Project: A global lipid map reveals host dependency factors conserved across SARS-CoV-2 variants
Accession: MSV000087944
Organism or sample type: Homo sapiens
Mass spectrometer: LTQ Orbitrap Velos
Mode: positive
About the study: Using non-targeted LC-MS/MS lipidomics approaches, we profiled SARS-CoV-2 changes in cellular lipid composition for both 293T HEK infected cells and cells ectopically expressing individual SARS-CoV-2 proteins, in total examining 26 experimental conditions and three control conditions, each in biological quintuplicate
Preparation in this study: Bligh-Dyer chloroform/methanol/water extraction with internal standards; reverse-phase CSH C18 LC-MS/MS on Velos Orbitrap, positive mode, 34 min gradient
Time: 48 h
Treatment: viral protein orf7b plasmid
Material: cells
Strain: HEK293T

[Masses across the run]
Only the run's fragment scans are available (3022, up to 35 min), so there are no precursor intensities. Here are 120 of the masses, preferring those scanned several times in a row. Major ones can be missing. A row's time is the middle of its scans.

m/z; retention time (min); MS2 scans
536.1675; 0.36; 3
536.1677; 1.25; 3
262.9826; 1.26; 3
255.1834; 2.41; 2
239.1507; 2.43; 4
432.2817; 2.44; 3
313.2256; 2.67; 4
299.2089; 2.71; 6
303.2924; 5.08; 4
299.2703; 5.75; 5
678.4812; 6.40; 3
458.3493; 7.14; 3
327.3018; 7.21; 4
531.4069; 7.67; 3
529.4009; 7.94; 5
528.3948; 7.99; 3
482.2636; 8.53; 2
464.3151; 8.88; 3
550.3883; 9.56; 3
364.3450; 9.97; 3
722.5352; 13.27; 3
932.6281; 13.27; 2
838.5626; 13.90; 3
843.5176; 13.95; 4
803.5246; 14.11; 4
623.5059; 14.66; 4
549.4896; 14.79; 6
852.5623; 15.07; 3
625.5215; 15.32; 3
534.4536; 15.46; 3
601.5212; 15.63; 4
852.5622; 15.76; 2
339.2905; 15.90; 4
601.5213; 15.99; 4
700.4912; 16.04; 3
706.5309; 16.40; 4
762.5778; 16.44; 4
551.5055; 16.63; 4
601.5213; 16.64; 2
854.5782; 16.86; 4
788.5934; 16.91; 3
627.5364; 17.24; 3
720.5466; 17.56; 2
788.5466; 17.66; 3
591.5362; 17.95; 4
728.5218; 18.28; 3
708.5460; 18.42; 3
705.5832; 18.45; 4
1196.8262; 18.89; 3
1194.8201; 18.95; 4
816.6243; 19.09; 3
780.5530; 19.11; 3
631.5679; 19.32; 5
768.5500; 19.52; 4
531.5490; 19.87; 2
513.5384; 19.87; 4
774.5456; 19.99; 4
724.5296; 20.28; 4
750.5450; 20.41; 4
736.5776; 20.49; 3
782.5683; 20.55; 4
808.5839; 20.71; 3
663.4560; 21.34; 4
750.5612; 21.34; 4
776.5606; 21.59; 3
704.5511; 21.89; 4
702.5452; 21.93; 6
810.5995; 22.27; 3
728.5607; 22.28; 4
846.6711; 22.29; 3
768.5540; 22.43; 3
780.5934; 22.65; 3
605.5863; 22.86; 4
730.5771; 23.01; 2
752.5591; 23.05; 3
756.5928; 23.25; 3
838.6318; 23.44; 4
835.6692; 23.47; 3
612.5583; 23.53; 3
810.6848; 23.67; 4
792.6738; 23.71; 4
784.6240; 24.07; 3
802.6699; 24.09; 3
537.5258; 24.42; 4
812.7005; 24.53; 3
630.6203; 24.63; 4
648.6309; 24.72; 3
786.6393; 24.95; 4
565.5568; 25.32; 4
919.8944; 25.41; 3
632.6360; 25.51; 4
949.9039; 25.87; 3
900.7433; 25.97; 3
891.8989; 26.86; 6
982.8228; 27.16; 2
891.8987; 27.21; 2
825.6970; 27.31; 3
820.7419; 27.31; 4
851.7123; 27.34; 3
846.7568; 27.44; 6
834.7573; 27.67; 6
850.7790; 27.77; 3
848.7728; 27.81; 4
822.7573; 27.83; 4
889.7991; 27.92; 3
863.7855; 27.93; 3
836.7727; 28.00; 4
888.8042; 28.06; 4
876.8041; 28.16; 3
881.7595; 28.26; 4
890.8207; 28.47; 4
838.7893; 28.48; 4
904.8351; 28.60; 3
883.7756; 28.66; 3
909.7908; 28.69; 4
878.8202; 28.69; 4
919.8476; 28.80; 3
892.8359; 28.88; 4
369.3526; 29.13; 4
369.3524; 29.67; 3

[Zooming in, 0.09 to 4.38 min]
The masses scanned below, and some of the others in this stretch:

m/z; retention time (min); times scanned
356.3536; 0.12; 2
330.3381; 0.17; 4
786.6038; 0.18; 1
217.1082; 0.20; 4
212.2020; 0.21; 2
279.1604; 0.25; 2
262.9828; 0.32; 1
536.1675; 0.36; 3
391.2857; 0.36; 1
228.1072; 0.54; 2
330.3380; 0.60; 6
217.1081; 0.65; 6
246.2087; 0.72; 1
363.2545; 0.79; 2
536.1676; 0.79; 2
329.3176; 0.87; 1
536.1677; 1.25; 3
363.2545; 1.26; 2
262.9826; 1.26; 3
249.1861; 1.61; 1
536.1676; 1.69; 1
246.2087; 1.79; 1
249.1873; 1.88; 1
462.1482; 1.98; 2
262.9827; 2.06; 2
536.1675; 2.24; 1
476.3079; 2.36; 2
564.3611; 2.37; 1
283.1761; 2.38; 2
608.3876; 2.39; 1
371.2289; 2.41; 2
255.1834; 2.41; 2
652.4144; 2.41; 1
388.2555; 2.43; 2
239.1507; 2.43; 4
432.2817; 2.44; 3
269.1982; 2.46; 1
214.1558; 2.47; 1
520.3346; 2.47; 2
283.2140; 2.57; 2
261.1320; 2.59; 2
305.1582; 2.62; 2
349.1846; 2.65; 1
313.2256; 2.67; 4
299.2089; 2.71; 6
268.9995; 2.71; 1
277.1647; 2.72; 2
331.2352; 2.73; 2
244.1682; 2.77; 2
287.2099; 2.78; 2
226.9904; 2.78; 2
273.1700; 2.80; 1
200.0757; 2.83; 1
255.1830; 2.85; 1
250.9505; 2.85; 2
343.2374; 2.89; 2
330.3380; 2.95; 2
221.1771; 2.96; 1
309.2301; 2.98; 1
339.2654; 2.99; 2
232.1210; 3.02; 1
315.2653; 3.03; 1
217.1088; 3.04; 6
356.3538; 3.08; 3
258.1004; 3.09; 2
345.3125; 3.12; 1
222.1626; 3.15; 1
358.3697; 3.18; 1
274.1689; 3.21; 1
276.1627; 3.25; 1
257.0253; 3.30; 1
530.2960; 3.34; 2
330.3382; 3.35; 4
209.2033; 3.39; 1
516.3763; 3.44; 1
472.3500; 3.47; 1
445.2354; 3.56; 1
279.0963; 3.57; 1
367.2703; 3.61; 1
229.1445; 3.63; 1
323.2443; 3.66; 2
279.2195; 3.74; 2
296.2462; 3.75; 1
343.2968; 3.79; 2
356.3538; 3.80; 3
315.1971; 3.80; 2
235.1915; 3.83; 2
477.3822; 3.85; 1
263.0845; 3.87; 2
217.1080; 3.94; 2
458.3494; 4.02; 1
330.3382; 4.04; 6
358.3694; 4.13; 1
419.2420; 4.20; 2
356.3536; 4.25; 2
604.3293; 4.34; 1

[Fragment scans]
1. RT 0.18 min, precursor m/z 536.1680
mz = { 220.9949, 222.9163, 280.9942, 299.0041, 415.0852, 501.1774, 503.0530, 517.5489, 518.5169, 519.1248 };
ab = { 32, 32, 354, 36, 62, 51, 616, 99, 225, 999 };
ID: Likely siloxane background ion. A better scan would help confirm this.

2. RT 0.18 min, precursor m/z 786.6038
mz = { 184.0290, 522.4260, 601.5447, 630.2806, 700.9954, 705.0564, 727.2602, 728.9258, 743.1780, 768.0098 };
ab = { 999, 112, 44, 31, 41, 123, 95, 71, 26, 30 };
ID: Ion formula probably C44H85NO8P+.
Peak assignments: 184.0290 C8H9O3P+•

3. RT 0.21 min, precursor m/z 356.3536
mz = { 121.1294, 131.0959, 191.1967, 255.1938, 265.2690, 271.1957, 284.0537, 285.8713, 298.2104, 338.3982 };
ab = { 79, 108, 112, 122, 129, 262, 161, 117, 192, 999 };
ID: Ion formula probably C22H46NO2+. Much of the strong signal is not assigned to this ion.

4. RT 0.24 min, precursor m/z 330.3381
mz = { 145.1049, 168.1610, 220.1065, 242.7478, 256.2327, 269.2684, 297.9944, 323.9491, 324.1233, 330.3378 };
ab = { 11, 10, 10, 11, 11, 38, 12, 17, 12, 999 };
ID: Ion formula probably C20H44NO2+. A better scan would help confirm this.

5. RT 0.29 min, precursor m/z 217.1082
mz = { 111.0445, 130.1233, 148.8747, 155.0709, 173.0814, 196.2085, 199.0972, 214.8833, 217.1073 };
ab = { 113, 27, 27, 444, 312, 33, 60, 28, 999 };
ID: Mass differences fit H2O to 199.0972. Formula candidates: C10H17O5+ 0.78. Top candidate: [M+H]+ of C10H16O5. Assuming C10H17O5+: assigned ions: 199.0972 C10H15O4+, 173.0814 C8H13O4+, 155.0709 C8H11O3+, 111.0445 C6H7O2+.

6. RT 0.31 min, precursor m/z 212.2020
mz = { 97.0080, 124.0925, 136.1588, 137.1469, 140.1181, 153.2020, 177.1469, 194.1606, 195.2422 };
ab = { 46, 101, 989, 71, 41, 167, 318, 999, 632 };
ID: Ion formula probably C13H26NO+. A better scan would help confirm this. Much of the strong signal is not assigned to this ion.

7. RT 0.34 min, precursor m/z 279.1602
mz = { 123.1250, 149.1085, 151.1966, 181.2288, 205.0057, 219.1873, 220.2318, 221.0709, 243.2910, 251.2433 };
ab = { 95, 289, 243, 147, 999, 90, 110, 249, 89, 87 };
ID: Ion formula probably C16H23O4+. A better scan would help confirm this. Much of the strong signal is not assigned to this ion.

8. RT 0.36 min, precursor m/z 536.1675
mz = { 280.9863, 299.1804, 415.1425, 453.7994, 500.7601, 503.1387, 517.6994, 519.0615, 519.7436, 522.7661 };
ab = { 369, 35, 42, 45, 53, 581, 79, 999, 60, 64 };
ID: Likely siloxane background ion. A better scan would help confirm this.

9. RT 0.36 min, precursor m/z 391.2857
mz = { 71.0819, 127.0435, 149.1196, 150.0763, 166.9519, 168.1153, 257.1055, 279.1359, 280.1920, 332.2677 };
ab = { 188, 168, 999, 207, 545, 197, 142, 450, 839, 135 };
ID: Ion formula probably C24H39O4+. A better scan would help confirm this. Much of the strong signal is not assigned to this ion.

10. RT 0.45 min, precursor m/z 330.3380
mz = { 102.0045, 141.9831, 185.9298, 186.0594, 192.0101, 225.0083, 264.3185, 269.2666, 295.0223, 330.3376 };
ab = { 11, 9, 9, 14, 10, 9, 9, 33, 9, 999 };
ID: Ion formula probably C20H44NO2+. A better scan would help confirm this.

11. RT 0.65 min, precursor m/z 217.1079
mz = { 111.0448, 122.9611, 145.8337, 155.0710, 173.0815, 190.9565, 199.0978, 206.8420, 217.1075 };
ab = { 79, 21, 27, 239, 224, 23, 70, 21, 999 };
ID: Ion formula probably C10H17O5+. This spectrum alone may not be enough to confirm it.
Possible structures (probability): bis(2-hydroxyethyl) hexanedioate, O=C(CCCCC(=O)OCCO)OCCO as [M+H-H2O]+: 0.10; Lactone G (AA-DEG), O=C1CCCCC(=O)OCCOCCO1 as [M+H]+: 0.10; 6-[2-(2-hydroxyethoxy)ethoxy]-6-oxohexanoic acid, O=C(O)CCCCC(=O)OCCOCCO as [M+H-H2O]+: 0.07; not listed: 0.73
Peak assignments: 111.0448 C6H7O2+; 155.0710 C8H11O3+; 173.0815 C8H13O4+; 199.0978 C10H15O4+; 217.1075 precursor

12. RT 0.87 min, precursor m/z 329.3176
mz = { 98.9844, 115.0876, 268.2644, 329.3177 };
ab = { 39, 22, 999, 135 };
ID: Ion formula probably C19H41N2O2+.
Peak assignments: 268.2644 C17H34NO+; 329.3177 precursor

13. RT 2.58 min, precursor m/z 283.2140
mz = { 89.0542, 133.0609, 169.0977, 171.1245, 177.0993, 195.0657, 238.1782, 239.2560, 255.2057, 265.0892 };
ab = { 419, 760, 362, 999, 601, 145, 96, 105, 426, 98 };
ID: By mass alone: 171.1245 C7H15N4O+, 169.0977 C8H13N2O2+.

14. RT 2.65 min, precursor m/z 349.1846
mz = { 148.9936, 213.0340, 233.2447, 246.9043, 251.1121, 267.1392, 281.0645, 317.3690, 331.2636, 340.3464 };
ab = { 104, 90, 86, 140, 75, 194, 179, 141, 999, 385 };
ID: The ion is C14H30NaO8+. This ion alone may not settle the call. Much of the strong signal is not assigned to this ion.

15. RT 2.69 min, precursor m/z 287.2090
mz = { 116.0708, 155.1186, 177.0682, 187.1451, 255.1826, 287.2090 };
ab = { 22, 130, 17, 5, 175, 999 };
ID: Mass differences fit CH4O to 255.1826. By mass alone: 155.1186 C8H15N2O+, 116.0708 C5H10NO2+. Formula candidates: C13H27N4O3+ 0.29.

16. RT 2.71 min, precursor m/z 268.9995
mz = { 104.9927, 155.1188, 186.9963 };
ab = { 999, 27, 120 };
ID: Probably not a sample metabolite as such: salt cluster ion, C6H9O6Na4+. A better scan would help confirm this.

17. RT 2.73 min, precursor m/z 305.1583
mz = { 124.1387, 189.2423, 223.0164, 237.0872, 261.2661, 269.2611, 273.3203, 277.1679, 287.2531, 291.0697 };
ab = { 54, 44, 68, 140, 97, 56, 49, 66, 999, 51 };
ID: The ion is C12H26NaO7+. This ion alone may not settle the call. Much of the strong signal is not assigned to this ion.

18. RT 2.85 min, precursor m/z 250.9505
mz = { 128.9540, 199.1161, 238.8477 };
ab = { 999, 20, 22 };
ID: Likely inorganic or metal-containing ion.

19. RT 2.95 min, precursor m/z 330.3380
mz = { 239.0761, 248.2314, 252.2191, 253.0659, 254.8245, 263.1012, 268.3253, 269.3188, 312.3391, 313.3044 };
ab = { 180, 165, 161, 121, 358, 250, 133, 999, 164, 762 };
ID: Ion formula probably C20H44NO2+. Much of the strong signal is not assigned to this ion.

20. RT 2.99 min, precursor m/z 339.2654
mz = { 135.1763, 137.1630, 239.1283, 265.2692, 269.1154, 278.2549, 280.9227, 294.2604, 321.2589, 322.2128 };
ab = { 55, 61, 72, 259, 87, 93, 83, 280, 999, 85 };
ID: Ion formula probably C19H35N2O3+. A better scan would help confirm this.

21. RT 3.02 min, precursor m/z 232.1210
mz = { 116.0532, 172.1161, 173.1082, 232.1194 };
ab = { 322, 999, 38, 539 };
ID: Ion formula probably C11H22NS2+.
Peak assignments: 116.0532 C5H10NS+; 172.1161 C9H18NS+; 232.1194 precursor

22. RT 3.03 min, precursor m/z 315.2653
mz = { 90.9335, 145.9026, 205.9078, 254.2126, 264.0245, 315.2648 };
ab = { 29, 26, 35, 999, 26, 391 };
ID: Formula candidates: C17H35N2O3+ 0.43.

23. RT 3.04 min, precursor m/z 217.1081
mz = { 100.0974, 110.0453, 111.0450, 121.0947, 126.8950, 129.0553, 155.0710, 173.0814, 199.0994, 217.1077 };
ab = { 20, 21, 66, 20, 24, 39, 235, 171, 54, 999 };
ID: Ion formula probably C10H17O5+. This spectrum alone may not be enough to confirm it.
Possible structures (probability): bis(2-hydroxyethyl) hexanedioate, O=C(CCCCC(=O)OCCO)OCCO as [M+H-H2O]+: 0.09; Lactone G (AA-DEG), O=C1CCCCC(=O)OCCOCCO1 as [M+H]+: 0.09; 6-[2-(2-hydroxyethoxy)ethoxy]-6-oxohexanoic acid, O=C(O)CCCCC(=O)OCCOCCO as [M+H-H2O]+: 0.06; not listed: 0.76
Peak assignments: 111.0450 C6H7O2+; 129.0553 C6H9O3+; 155.0710 C8H11O3+; 173.0814 C8H13O4+; 217.1077 precursor

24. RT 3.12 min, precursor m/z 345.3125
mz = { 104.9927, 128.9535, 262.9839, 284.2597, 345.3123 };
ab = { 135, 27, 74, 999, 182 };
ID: Ion formula probably C19H41N2O3+.
Possible structures for C19H40N2O3 [M+H]+ (probability): C[N+](C)([O-])CCCNC(=O)CCCCCCCCCCCCCO (in silico): 0.13; not listed: 0.87
Peak assignments: 284.2597 C17H34NO2+; 345.3123 precursor

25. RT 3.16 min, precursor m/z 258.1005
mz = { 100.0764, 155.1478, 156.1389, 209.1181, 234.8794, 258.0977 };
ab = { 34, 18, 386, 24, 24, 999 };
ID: By mass alone: 100.0764 C5H10NO+.

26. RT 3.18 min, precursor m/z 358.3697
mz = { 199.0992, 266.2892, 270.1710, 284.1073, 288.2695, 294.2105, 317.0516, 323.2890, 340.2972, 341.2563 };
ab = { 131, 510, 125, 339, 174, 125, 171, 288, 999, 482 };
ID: Ion formula probably C22H48NO2+. A better scan would help confirm this. Much of the strong signal is not assigned to this ion.

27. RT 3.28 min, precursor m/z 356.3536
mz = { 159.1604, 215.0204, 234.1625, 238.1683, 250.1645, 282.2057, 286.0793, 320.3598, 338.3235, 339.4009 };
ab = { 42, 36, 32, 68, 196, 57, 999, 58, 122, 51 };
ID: Ion formula probably C22H46NO2+. Much of the strong signal is not assigned to this ion.

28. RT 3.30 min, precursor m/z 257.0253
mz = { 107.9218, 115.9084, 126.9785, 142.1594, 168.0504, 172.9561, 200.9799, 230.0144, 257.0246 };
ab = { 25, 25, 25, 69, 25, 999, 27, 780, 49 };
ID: Likely formula C11H10Cl2N2O ([M+H]+, ion C11H11Cl2N2O+). Likely class: Benzene and substituted derivatives. A better scan would help confirm this.
Peak assignments: 172.9561 C7H3Cl2O+; 230.0144 C10H10Cl2NO+; 257.0246 precursor

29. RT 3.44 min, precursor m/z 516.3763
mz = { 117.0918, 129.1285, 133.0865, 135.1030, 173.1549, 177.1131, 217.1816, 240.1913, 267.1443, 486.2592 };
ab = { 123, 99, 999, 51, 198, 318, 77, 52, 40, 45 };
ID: [M+NH4]+ of C24H50O10; best candidate, uncertain: CCCCCCOCCOCCOCCOCCOCCOCCOCCOCCOCCO. Likely class: Organooxygen compounds.
Possible structures for C24H50O10 [M+NH4]+ (probability): CCCCCCOCCOCCOCCOCCOCCOCCOCCOCCOCCO: 0.61; CCC(C)CCOCCOCCOCCOCCOCCOCCOCCOCCOCCO (in silico): 0.03; not listed: 0.36
Peak assignments: 117.0918 C6H13O2+; 129.1285 C8H17O+; 133.0865 C6H13O3+; 135.1030 C6H15O3+; 173.1549 C10H21O2+; 177.1131 C8H17O4+; 267.1443 C11H23O7+

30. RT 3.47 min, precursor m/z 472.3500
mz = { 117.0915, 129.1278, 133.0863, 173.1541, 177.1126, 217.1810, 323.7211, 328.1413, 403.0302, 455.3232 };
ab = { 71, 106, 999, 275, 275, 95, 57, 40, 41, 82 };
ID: [M+NH4]+ of C22H46O9; best candidate, uncertain: CCCCCCOCCOCCOCCOCCOCCOCCOCCOCCO. Likely class: Organooxygen compounds.
Possible structures for C22H46O9 [M+NH4]+ (probability): CCCCCCOCCOCCOCCOCCOCCOCCOCCOCCO: 0.63; CCC(C)CCOCCOCCOCCOCCOCCOCCOCCOCCO: 0.08; not listed: 0.29
Peak assignments: 117.0915 C6H13O2+; 129.1278 C8H17O+; 133.0863 C6H13O3+; 173.1541 C10H21O2+; 177.1126 C8H17O4+; 217.1810 C12H25O3+; 455.3232 C22H47O9+

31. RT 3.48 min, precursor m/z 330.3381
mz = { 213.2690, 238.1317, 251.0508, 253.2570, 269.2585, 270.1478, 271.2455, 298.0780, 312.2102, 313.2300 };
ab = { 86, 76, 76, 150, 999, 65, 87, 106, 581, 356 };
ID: Ion formula probably C20H44NO2+. Much of the strong signal is not assigned to this ion.

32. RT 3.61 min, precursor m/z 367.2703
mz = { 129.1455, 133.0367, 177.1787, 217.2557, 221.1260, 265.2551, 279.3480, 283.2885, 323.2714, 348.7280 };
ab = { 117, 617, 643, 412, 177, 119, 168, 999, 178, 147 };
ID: The ion is C18H39O7+. A better scan would help confirm this. Much of the strong signal is not assigned to this ion.

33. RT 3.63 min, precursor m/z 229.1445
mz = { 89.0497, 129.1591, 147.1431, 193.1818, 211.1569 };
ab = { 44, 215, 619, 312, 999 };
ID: Ion formula probably C12H21O4+. A better scan would help confirm this. Much of the strong signal is not assigned to this ion.

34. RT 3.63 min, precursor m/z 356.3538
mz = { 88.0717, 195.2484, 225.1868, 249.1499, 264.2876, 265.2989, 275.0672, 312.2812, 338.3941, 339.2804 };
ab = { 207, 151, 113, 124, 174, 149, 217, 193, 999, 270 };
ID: Ion formula probably C22H46NO2+. Much of the strong signal is not assigned to this ion.

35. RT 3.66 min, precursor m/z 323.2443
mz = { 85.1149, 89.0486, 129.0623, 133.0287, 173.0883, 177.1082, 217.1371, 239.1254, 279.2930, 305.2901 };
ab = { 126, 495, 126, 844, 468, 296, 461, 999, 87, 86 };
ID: The ion is C16H35O6+. A better scan would help confirm this. Much of the strong signal is not assigned to this ion.

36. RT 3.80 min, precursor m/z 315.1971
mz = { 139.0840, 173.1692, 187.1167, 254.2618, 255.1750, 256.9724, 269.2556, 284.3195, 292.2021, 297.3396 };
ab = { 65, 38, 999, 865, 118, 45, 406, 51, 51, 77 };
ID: Ion formula probably C20H27O3+. A better scan would help confirm this. Much of the strong signal is not assigned to this ion.

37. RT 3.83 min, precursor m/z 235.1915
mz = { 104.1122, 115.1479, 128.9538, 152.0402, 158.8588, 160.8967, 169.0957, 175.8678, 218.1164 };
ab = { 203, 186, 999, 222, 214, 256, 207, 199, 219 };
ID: Ion formula probably C12H27O4+. A better scan would help confirm this.

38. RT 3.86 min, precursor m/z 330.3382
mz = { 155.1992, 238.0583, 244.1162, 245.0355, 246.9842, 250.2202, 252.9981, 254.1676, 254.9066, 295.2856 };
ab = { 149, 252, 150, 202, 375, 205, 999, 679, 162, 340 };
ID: Ion formula probably C20H44NO2+. A better scan would help confirm this. Much of the strong signal is not assigned to this ion.

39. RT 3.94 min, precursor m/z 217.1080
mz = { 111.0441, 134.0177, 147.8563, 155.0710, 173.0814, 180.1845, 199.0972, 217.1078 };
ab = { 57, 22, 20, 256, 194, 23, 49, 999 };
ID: Ion formula probably C10H17O5+. This spectrum alone may not be enough to confirm it.
Possible structures (probability): bis(2-hydroxyethyl) hexanedioate, O=C(CCCCC(=O)OCCO)OCCO as [M+H-H2O]+: 0.09; Lactone G (AA-DEG), O=C1CCCCC(=O)OCCOCCO1 as [M+H]+: 0.09; 6-[2-(2-hydroxyethoxy)ethoxy]-6-oxohexanoic acid, O=C(O)CCCCC(=O)OCCOCCO as [M+H-H2O]+: 0.06; not listed: 0.76
Peak assignments: 111.0441 C6H7O2+; 155.0710 C8H11O3+; 173.0814 C8H13O4+; 199.0972 C10H15O4+; 217.1078 precursor

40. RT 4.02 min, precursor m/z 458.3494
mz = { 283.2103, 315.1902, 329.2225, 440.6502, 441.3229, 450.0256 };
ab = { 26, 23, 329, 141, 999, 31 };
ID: Mass differences fit NH3 to 441.3229. Formula candidates: C26H52NOS2+ 0.40.

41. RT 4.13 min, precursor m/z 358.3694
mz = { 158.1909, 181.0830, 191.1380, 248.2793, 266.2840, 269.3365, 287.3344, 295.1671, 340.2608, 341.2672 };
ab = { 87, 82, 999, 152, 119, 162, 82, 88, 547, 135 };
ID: Ion formula probably C22H48NO2+. Much of the strong signal is not assigned to this ion.

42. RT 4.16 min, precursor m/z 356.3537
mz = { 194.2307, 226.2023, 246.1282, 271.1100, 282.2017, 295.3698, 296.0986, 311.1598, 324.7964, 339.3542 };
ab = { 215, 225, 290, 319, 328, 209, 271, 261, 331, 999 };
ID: Ion formula probably C22H46NO2+. Much of the strong signal is not assigned to this ion.

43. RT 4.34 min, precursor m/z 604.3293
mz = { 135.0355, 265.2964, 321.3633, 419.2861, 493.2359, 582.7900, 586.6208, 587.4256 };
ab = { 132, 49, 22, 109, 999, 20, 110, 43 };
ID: The ion is C36H46NO7+. A better scan would help confirm this.

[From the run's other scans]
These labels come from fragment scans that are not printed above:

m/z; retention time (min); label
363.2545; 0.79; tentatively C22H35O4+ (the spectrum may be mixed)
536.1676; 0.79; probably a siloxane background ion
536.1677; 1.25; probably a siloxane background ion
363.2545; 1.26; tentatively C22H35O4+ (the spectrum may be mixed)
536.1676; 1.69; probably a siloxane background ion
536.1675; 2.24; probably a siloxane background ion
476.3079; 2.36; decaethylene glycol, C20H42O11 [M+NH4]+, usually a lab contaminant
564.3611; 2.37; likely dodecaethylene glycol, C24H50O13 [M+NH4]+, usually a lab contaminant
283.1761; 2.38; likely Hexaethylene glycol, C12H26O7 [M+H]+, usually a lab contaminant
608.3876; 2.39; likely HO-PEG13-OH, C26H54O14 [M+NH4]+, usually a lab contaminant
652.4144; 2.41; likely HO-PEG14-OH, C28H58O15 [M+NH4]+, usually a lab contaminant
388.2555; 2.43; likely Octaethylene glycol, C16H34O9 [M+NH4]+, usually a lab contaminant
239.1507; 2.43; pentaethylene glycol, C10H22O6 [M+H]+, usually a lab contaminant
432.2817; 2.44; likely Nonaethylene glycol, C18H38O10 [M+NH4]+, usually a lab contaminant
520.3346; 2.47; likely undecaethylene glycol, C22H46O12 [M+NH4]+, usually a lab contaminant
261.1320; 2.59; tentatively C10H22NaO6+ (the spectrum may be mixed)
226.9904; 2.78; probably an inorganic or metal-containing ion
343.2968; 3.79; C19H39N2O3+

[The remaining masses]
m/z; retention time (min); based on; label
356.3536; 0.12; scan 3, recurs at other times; tentatively C22H46NO2+ (the spectrum may be mixed) (perhaps background, or a peak's tail)
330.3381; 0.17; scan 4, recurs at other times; tentatively C20H44NO2+ (perhaps background, or a peak's tail)
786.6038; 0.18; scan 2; tentatively C44H85NO8P+
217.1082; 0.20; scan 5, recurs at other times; no label (perhaps background, or a peak's tail)
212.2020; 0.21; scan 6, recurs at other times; tentatively C13H26NO+ (the spectrum may be mixed) (perhaps background, or a peak's tail)
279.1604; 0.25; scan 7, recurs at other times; tentatively C16H23O4+ (the spectrum may be mixed) (perhaps background, or a peak's tail)
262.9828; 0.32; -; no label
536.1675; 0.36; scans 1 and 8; probably a siloxane background ion
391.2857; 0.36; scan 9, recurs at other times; tentatively C24H39O4+ (the spectrum may be mixed) (perhaps background, or a peak's tail)
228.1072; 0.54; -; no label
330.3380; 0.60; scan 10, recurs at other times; tentatively C20H44NO2+ (perhaps background, or a peak's tail)
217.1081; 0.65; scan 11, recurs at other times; tentatively C10H17O5+ (perhaps background, or a peak's tail)
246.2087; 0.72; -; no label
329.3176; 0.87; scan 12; tentatively C19H41N2O2+
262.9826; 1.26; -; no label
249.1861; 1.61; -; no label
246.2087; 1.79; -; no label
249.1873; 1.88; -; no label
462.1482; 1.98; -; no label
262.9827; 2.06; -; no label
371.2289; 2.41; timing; probably [M+H]+ of the molecule that gives 388.2555 (likely Octaethylene glycol), usually a lab contaminant
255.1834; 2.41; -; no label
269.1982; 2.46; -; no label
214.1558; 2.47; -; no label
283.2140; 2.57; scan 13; no label
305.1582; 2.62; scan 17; probably C12H26NaO7+ (the spectrum may be mixed)
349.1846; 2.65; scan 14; probably C14H30NaO8+ (the spectrum may be mixed)
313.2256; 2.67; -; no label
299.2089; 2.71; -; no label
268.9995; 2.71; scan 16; probably a salt cluster ion
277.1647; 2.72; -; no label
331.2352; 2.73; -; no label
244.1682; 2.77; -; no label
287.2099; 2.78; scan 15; no label
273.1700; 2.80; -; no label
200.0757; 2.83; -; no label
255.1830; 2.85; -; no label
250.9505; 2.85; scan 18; probably an inorganic or metal-containing ion
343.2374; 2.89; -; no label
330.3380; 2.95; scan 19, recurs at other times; tentatively C20H44NO2+ (the spectrum may be mixed) (perhaps background, or a peak's tail)
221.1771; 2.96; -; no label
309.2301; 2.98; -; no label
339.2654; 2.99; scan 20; tentatively C19H35N2O3+
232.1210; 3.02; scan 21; tentatively C11H22NS2+
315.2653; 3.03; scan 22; no label
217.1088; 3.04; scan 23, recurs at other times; tentatively C10H17O5+ (perhaps background, or a peak's tail)
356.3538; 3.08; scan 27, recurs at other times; tentatively C22H46NO2+ (the spectrum may be mixed) (perhaps background, or a peak's tail)
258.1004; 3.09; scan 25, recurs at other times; no label (perhaps background, or a peak's tail)
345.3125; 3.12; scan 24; tentatively C19H41N2O3+
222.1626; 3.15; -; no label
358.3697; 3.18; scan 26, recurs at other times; tentatively C22H48NO2+ (the spectrum may be mixed) (perhaps background, or a peak's tail)
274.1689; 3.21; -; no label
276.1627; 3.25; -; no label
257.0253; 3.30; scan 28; probably C11H10Cl2N2O [M+H]+
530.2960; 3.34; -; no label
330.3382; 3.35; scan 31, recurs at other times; tentatively C20H44NO2+ (the spectrum may be mixed) (perhaps background, or a peak's tail)
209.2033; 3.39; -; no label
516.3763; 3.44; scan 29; tentatively CCCCCCOCCOCCOCCOCCOCCOCCOCCOCCOCCO, C24H50O10 [M+NH4]+, usually a lab contaminant
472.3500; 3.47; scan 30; tentatively CCCCCCOCCOCCOCCOCCOCCOCCOCCOCCO, C22H46O9 [M+NH4]+, usually a lab contaminant
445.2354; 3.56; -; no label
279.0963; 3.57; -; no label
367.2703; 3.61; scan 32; probably C18H39O7+ (the spectrum may be mixed)
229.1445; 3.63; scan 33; tentatively C12H21O4+ (the spectrum may be mixed)
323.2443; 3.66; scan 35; probably C16H35O6+ (the spectrum may be mixed)
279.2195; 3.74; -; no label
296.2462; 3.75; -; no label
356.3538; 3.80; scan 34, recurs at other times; tentatively C22H46NO2+ (the spectrum may be mixed) (perhaps background, or a peak's tail)
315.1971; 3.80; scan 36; tentatively C20H27O3+ (the spectrum may be mixed)
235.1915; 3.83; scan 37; tentatively C12H27O4+
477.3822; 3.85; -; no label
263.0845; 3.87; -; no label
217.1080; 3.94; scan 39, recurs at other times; tentatively C10H17O5+ (perhaps background, or a peak's tail)
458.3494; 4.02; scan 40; no label
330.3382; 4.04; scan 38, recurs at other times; tentatively C20H44NO2+ (the spectrum may be mixed) (perhaps background, or a peak's tail)
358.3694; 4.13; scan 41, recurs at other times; tentatively C22H48NO2+ (the spectrum may be mixed) (perhaps background, or a peak's tail)
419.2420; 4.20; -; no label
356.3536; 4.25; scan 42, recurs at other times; tentatively C22H46NO2+ (the spectrum may be mixed) (perhaps background, or a peak's tail)
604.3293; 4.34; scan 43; probably C36H46NO7+

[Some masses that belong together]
- At 2.43 min, 2 masses probably come from one molecule, likely Octaethylene glycol (C16H34O9), usually a lab contaminant: 388.2555 [M+NH4]+ and 371.2289 [M+H]+.